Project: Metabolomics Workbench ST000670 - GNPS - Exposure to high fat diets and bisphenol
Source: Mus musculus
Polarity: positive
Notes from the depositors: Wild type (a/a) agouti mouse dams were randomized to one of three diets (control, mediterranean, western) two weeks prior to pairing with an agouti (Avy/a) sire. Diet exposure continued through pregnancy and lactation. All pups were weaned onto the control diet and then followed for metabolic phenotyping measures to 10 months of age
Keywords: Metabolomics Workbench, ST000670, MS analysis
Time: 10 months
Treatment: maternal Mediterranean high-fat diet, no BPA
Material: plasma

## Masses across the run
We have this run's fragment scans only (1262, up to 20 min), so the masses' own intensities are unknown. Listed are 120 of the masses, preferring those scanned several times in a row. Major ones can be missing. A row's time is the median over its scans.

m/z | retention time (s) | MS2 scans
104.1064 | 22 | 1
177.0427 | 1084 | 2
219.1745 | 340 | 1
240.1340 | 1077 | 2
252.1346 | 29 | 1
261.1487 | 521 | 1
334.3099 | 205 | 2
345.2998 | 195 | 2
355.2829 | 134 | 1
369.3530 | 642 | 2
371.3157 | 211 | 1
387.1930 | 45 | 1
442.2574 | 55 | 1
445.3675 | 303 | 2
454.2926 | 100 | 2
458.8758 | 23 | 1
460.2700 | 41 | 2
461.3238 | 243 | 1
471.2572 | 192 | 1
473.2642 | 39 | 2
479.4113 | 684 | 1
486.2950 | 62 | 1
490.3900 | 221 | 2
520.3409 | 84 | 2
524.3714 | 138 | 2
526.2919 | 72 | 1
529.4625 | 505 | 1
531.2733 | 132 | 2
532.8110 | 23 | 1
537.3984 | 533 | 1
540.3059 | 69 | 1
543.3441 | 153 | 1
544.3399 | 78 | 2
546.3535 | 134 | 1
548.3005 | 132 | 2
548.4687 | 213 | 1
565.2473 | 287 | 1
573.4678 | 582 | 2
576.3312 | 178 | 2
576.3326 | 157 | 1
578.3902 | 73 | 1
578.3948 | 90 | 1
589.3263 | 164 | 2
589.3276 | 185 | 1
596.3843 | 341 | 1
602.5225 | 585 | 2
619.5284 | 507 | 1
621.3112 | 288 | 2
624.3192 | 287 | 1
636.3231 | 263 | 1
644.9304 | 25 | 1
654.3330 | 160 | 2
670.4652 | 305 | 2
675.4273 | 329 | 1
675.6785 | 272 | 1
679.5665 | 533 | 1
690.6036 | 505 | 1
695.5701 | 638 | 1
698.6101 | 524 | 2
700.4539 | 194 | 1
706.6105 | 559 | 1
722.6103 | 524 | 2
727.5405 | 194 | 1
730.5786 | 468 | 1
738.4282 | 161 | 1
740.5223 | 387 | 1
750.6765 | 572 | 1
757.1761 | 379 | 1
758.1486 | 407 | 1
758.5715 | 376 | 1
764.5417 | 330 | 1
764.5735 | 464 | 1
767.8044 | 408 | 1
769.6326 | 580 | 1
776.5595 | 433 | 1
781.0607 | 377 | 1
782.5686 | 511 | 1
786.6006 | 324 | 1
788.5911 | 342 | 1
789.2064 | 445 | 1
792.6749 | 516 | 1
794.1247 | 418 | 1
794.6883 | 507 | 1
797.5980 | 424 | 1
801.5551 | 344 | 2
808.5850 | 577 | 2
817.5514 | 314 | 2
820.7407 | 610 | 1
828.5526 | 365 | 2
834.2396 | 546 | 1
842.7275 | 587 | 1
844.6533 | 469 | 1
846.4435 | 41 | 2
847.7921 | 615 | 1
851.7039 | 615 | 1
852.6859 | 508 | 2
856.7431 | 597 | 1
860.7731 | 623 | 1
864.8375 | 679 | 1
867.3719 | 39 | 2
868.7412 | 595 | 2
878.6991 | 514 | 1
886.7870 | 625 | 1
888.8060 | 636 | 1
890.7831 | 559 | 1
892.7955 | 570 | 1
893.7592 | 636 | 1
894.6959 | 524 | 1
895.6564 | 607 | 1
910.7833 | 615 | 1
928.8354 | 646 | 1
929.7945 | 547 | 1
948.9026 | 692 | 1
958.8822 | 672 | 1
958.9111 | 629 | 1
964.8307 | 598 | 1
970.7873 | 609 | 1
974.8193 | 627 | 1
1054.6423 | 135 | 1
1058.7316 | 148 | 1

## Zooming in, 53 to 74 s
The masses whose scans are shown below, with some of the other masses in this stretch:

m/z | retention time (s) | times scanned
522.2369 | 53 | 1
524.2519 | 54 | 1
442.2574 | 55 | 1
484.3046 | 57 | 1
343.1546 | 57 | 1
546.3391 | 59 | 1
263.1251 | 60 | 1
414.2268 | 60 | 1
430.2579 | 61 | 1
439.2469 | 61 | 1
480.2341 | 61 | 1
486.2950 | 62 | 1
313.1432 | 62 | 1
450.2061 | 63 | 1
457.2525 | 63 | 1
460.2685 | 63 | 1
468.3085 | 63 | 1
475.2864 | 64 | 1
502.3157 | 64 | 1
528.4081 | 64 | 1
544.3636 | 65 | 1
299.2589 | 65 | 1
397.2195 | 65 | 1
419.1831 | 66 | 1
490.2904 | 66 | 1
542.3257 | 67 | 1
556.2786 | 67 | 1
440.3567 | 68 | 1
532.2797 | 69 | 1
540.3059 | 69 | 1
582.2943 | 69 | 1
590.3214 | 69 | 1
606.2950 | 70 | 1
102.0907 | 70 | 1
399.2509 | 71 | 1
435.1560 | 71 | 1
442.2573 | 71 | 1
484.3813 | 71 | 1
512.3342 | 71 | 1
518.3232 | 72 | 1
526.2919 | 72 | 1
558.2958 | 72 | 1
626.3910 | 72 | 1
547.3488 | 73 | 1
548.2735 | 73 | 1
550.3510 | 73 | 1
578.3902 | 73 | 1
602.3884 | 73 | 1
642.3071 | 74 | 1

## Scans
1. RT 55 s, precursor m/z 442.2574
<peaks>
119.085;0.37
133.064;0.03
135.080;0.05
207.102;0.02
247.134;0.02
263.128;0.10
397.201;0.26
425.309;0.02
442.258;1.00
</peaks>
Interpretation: Tentative composition C26H36NO5+.
Peaks:
442.258: C26H36NO5+ precursor
397.201: C24H29O5+ (C2H7N lost)
263.128: C15H19O4+
247.134: C15H19O3+
207.102: C12H15O3+
135.080: C9H11O+
133.064: C9H9O+
119.085: C9H11+

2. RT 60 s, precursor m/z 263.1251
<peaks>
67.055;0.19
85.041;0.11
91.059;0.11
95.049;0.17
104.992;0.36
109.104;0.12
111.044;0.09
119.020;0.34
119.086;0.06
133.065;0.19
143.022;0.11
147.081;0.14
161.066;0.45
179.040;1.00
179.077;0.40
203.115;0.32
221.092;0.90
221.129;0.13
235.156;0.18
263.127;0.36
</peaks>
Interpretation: Low-mass fragments fit 119.086 C9H11+, 85.041 C3H5N2O+, 67.055 C5H7+.

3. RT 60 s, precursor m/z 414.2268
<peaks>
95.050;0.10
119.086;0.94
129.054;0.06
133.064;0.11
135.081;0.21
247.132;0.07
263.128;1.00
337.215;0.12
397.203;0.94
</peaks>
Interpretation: Formula candidates: C17H37NO8P+, score 0.58; C22H33NNaO5+, score 0.29. Under C17H37NO8P+: peaks explained: 397.203 C17H34O8P+, 337.215 C16H34O5P+, 263.128 C15H19O4+, 247.132 C15H19O3+, 135.081 C9H11O+, 133.064 C9H9O+, 129.054 C6H9O3+, 119.086 C9H11+, 95.050 C6H7O+. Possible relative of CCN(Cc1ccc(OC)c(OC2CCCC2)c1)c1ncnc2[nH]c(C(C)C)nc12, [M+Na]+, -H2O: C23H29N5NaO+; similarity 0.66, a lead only.

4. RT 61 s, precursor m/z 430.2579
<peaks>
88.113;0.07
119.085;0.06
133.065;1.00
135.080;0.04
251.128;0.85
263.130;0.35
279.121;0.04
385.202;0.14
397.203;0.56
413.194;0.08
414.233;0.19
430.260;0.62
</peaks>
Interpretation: Losses from the precursor: C2H7N to 385.202. Low-mass fragments fit 88.113 C5H14N+.

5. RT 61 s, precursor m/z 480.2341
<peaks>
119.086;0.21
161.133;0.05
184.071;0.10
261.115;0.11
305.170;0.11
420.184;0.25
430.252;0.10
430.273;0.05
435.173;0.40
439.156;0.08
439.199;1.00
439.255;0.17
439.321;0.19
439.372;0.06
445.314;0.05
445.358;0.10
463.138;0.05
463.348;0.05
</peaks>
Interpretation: Losses from the precursor: C2H7N to 435.173. Low-mass fragments fit 119.086 C9H11+.

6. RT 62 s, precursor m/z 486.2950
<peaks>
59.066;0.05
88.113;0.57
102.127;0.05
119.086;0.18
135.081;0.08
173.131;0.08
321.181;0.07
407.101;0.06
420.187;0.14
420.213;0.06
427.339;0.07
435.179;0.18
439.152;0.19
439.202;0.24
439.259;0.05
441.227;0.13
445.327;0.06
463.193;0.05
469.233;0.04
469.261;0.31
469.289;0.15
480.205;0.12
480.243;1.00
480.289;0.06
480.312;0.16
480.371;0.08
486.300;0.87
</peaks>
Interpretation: Low-mass fragments fit 119.086 C9H11+, 102.127 C6H16N+, 88.113 C5H14N+.

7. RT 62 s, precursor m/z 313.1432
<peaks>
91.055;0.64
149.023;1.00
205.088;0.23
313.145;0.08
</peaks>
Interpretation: Likely Benzyl butyl phthalate, CCCCOC(=O)c1ccccc1C(=O)OCc1ccccc1 or a close isomer (C19H20O4, [M+H]+).
Structure candidates for C19H20O4 [M+H]+, most likely first:
Benzyl butyl phthalate, CCCCOC(=O)c1ccccc1C(=O)OCc1ccccc1 (0.45)
none of these (0.55)
Peaks:
313.145: C19H21O4+ precursor
149.023: C8H5O3+
91.055: C7H7+

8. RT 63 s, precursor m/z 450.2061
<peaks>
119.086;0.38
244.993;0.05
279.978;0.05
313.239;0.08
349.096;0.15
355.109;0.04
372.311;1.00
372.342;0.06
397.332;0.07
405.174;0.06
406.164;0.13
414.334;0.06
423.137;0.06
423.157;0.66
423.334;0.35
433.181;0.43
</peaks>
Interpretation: Losses from the precursor: NH3 to 433.181. Low-mass fragments fit 119.086 C9H11+.

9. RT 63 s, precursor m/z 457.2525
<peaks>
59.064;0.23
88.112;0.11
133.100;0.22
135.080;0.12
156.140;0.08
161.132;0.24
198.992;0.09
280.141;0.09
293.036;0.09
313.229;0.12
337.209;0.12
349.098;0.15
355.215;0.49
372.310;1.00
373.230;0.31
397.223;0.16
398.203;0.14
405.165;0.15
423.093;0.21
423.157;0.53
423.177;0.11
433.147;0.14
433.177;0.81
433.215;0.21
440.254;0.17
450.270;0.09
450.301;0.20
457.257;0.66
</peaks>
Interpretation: Low-mass fragments fit 156.140 C9H18NO+, 88.112 C5H14N+.

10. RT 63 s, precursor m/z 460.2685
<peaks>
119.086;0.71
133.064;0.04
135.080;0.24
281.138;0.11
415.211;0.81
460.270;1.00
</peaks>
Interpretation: Tentative composition C26H38NO6+.
Peaks:
460.270: C26H38NO6+ precursor
415.211: C24H31O6+ (C2H7N lost)
281.138: C15H21O5+
135.080: C9H11O+
133.064: C9H9O+
119.086: C9H11+

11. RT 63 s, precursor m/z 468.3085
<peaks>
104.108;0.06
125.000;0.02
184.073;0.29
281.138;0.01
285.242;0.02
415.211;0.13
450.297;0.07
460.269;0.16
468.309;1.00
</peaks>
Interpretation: [M+H]+ of LPC 14:0, C22H46NO7P (rule-based lipid annotation).
Peaks:
468.309: C22H47NO7P+ precursor
450.297: C22H45NO6P+ (H2O lost)
285.242: C17H33O3+
184.073: C5H15NO4P+
125.000: C2H6O4P+
104.108: C5H14NO+

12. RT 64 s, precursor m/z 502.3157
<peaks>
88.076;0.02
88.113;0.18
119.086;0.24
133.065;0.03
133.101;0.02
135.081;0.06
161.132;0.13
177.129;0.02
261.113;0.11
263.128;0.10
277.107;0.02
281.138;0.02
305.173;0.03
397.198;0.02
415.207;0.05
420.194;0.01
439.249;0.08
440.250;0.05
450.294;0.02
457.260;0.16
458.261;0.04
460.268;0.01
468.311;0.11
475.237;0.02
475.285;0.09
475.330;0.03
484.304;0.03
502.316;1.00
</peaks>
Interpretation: Losses from the precursor: H2O to 484.304, C2H7N to 457.260. Formula candidates: C29H44NO6+, score 0.50; C22H49NO9P+, score 0.39; C27H45NNaO6+, score 0.09. Under C29H44NO6+: fragment formulas: 484.304 C29H42NO5+, 460.268 C26H38NO6+, 457.260 C27H37O6+, 439.249 C27H35O5+, 281.138 C15H21O5+, 277.107 C15H17O5+, 263.128 C15H19O4+, 261.113 C15H17O4+, 161.132 C12H17+, 135.081 C9H11O+, 133.101 C10H13+, 133.065 C9H9O+, 119.086 C9H11+, 88.113 C5H14N+, 88.076 C4H10NO+.

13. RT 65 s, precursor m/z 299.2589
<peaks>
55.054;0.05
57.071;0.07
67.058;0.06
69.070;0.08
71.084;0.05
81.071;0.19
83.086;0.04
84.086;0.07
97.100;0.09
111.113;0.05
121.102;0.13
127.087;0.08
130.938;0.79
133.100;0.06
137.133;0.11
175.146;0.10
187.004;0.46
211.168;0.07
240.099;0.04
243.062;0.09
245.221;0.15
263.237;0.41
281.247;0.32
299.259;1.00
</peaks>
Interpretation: C18H35O3+; most likely C18H34O3 as [M+H]+. No structure assigned.

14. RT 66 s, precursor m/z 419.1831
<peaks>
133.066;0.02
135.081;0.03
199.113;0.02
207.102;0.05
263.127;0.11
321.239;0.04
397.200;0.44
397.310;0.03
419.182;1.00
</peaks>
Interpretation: Tentative composition C24H28NaO5+.

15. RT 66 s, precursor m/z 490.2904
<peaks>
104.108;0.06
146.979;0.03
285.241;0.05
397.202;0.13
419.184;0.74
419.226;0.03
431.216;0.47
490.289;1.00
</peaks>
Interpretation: Comes out with scan 11, and the two masses fit one molecule, C22H46NO7P, as [M+H]+ there and [M+Na]+ here. That would make the ion C22H46NNaO7P+.

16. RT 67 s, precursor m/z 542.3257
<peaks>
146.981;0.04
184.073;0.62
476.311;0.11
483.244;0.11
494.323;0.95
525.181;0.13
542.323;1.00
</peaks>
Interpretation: Tentative composition C28H49NO7P+.

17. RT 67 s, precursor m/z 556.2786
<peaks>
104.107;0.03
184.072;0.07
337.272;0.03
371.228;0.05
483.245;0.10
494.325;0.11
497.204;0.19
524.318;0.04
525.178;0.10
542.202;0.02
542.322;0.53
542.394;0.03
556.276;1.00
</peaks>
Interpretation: Losses from the precursor: C3H9N to 497.204. Low-mass fragments fit 104.107 C5H14NO+.

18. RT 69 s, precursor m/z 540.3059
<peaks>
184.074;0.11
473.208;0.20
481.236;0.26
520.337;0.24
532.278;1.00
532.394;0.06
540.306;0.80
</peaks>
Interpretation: Tentative composition C26H48NNaO7P+. Much of the strong signal is not assigned to this ion.

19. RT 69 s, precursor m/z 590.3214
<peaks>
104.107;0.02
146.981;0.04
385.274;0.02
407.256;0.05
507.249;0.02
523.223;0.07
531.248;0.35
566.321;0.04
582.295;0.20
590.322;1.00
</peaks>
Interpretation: A weak lead: LPC 22:6, C30H50NO7P, [M+Na]+.
Peaks:
590.322: C30H50NNaO7P+ precursor
531.248: C27H41NaO7P+ (C3H9N lost)
146.981: C2H5NaO4P+
104.107: C5H14NO+

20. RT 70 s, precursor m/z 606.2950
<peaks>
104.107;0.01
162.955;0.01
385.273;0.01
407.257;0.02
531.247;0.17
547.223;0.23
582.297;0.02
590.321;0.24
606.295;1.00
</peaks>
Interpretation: Appears at about the same time as scan 19, and the two masses fit one molecule, C30H50NO7P, as [M+Na]+ there and [M+K]+ here. From this scan alone: Losses from the precursor: C3H9N to 547.223. Low-mass fragments fit 104.107 C5H14NO+.

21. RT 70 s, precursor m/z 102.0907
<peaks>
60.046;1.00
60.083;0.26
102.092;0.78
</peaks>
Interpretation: Tentative composition C5H12NO+.

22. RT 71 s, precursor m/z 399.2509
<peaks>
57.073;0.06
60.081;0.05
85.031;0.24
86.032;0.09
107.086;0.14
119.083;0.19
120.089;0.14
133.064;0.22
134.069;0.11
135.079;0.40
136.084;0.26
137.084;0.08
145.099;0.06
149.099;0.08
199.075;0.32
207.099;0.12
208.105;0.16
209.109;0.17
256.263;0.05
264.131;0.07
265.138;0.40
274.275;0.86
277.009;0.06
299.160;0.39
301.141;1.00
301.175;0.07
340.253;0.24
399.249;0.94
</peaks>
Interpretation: Ion formula C18H40O7P+; adduct and structure open. A better scan would help confirm this.

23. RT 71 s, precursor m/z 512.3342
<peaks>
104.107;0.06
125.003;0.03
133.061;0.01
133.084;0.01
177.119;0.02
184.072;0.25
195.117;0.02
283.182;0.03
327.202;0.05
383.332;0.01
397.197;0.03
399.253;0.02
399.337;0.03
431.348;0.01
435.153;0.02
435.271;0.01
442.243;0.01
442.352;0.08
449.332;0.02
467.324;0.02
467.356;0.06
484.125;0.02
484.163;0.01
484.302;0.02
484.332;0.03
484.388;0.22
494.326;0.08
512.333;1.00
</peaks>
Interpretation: A weak lead: LPC 16:0;O, C24H50NO8P, [M+H]+.
Peaks:
512.333: C24H51NO8P+ precursor
494.326: C24H49NO7P+ (H2O lost)
484.302: C22H47NO8P+ (C2H4 lost)
399.253: C18H40O7P+
397.197: C17H34O8P+
195.117: C15H15+
104.107: C5H14NO+

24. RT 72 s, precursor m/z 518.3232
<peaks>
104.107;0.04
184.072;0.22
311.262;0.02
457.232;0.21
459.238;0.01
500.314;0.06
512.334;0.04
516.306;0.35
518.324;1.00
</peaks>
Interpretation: lysophosphatidylcholine; LPC 18:3; C26H48NO7P; [M+H]+.
Peaks:
518.324: C26H49NO7P+ precursor
500.314: C26H47NO6P+ (H2O lost)
184.072: C5H15NO4P+
104.107: C5H14NO+

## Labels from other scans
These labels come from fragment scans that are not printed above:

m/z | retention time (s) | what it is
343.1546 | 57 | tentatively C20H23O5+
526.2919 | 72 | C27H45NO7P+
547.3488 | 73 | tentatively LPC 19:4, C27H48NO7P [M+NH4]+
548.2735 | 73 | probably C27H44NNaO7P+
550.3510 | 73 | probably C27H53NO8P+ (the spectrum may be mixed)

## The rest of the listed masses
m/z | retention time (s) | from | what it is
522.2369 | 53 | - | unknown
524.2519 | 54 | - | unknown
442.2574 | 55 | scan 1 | tentatively C26H36NO5+
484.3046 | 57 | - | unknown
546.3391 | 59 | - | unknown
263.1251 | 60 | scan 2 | unknown
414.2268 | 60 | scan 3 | unknown
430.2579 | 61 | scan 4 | unknown
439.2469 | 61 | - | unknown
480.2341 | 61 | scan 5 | unknown
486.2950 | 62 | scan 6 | unknown
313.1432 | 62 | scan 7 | likely Benzyl butyl phthalate or an isomer, C19H20O4 [M+H]+, usually a lab contaminant
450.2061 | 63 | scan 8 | unknown
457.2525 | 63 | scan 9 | unknown
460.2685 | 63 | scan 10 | tentatively C26H38NO6+
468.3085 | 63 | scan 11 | LPC 14:0, C22H46NO7P [M+H]+
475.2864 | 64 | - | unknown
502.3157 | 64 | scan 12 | unknown
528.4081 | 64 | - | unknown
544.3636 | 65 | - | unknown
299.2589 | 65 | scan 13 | probably C18H34O3 [M+H]+
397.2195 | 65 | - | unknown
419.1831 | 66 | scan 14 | tentatively C24H28NaO5+
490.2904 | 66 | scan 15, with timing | probably [M+Na]+ of the molecule that gives 468.3085 (LPC 14:0)
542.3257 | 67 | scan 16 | tentatively C28H49NO7P+
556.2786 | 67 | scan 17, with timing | probably [M+K]+ of the molecule that gives 518.3232 (LPC 18:3)
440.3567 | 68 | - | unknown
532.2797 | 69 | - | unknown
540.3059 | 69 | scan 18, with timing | probably [M+Na]+ of the molecule that gives 518.3232 (LPC 18:3)
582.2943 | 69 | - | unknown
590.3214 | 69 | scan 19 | tentatively LPC 22:6, C30H50NO7P [M+Na]+
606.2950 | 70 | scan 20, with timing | probably [M+K]+ of the molecule that gives 590.3214 (tentatively LPC 22:6)
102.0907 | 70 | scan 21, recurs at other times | tentatively C5H12NO+ (perhaps background, or a peak's tail)
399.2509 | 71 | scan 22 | probably C18H40O7P+
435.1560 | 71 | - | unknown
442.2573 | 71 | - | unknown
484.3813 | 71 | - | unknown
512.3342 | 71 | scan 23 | tentatively LPC 16:0;O, C24H50NO8P [M+H]+
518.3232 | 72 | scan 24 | LPC 18:3, C26H48NO7P [M+H]+
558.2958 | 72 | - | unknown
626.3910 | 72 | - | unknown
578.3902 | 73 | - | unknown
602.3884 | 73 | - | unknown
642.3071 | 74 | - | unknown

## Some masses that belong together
- At 63 s, 2 masses probably come from one molecule, LPC 14:0 (C22H46NO7P): 468.3085 [M+H]+ and 490.2904 [M+Na]+.
- At 69 s, 2 masses probably come from one molecule, tentatively LPC 22:6 (C30H50NO7P): 590.3214 [M+Na]+ and 606.2950 [M+K]+.
- At 72 s, 3 masses probably come from one molecule, LPC 18:3 (C26H48NO7P): 518.3232 [M+H]+, 540.3059 [M+Na]+ and 556.2786 [M+K]+.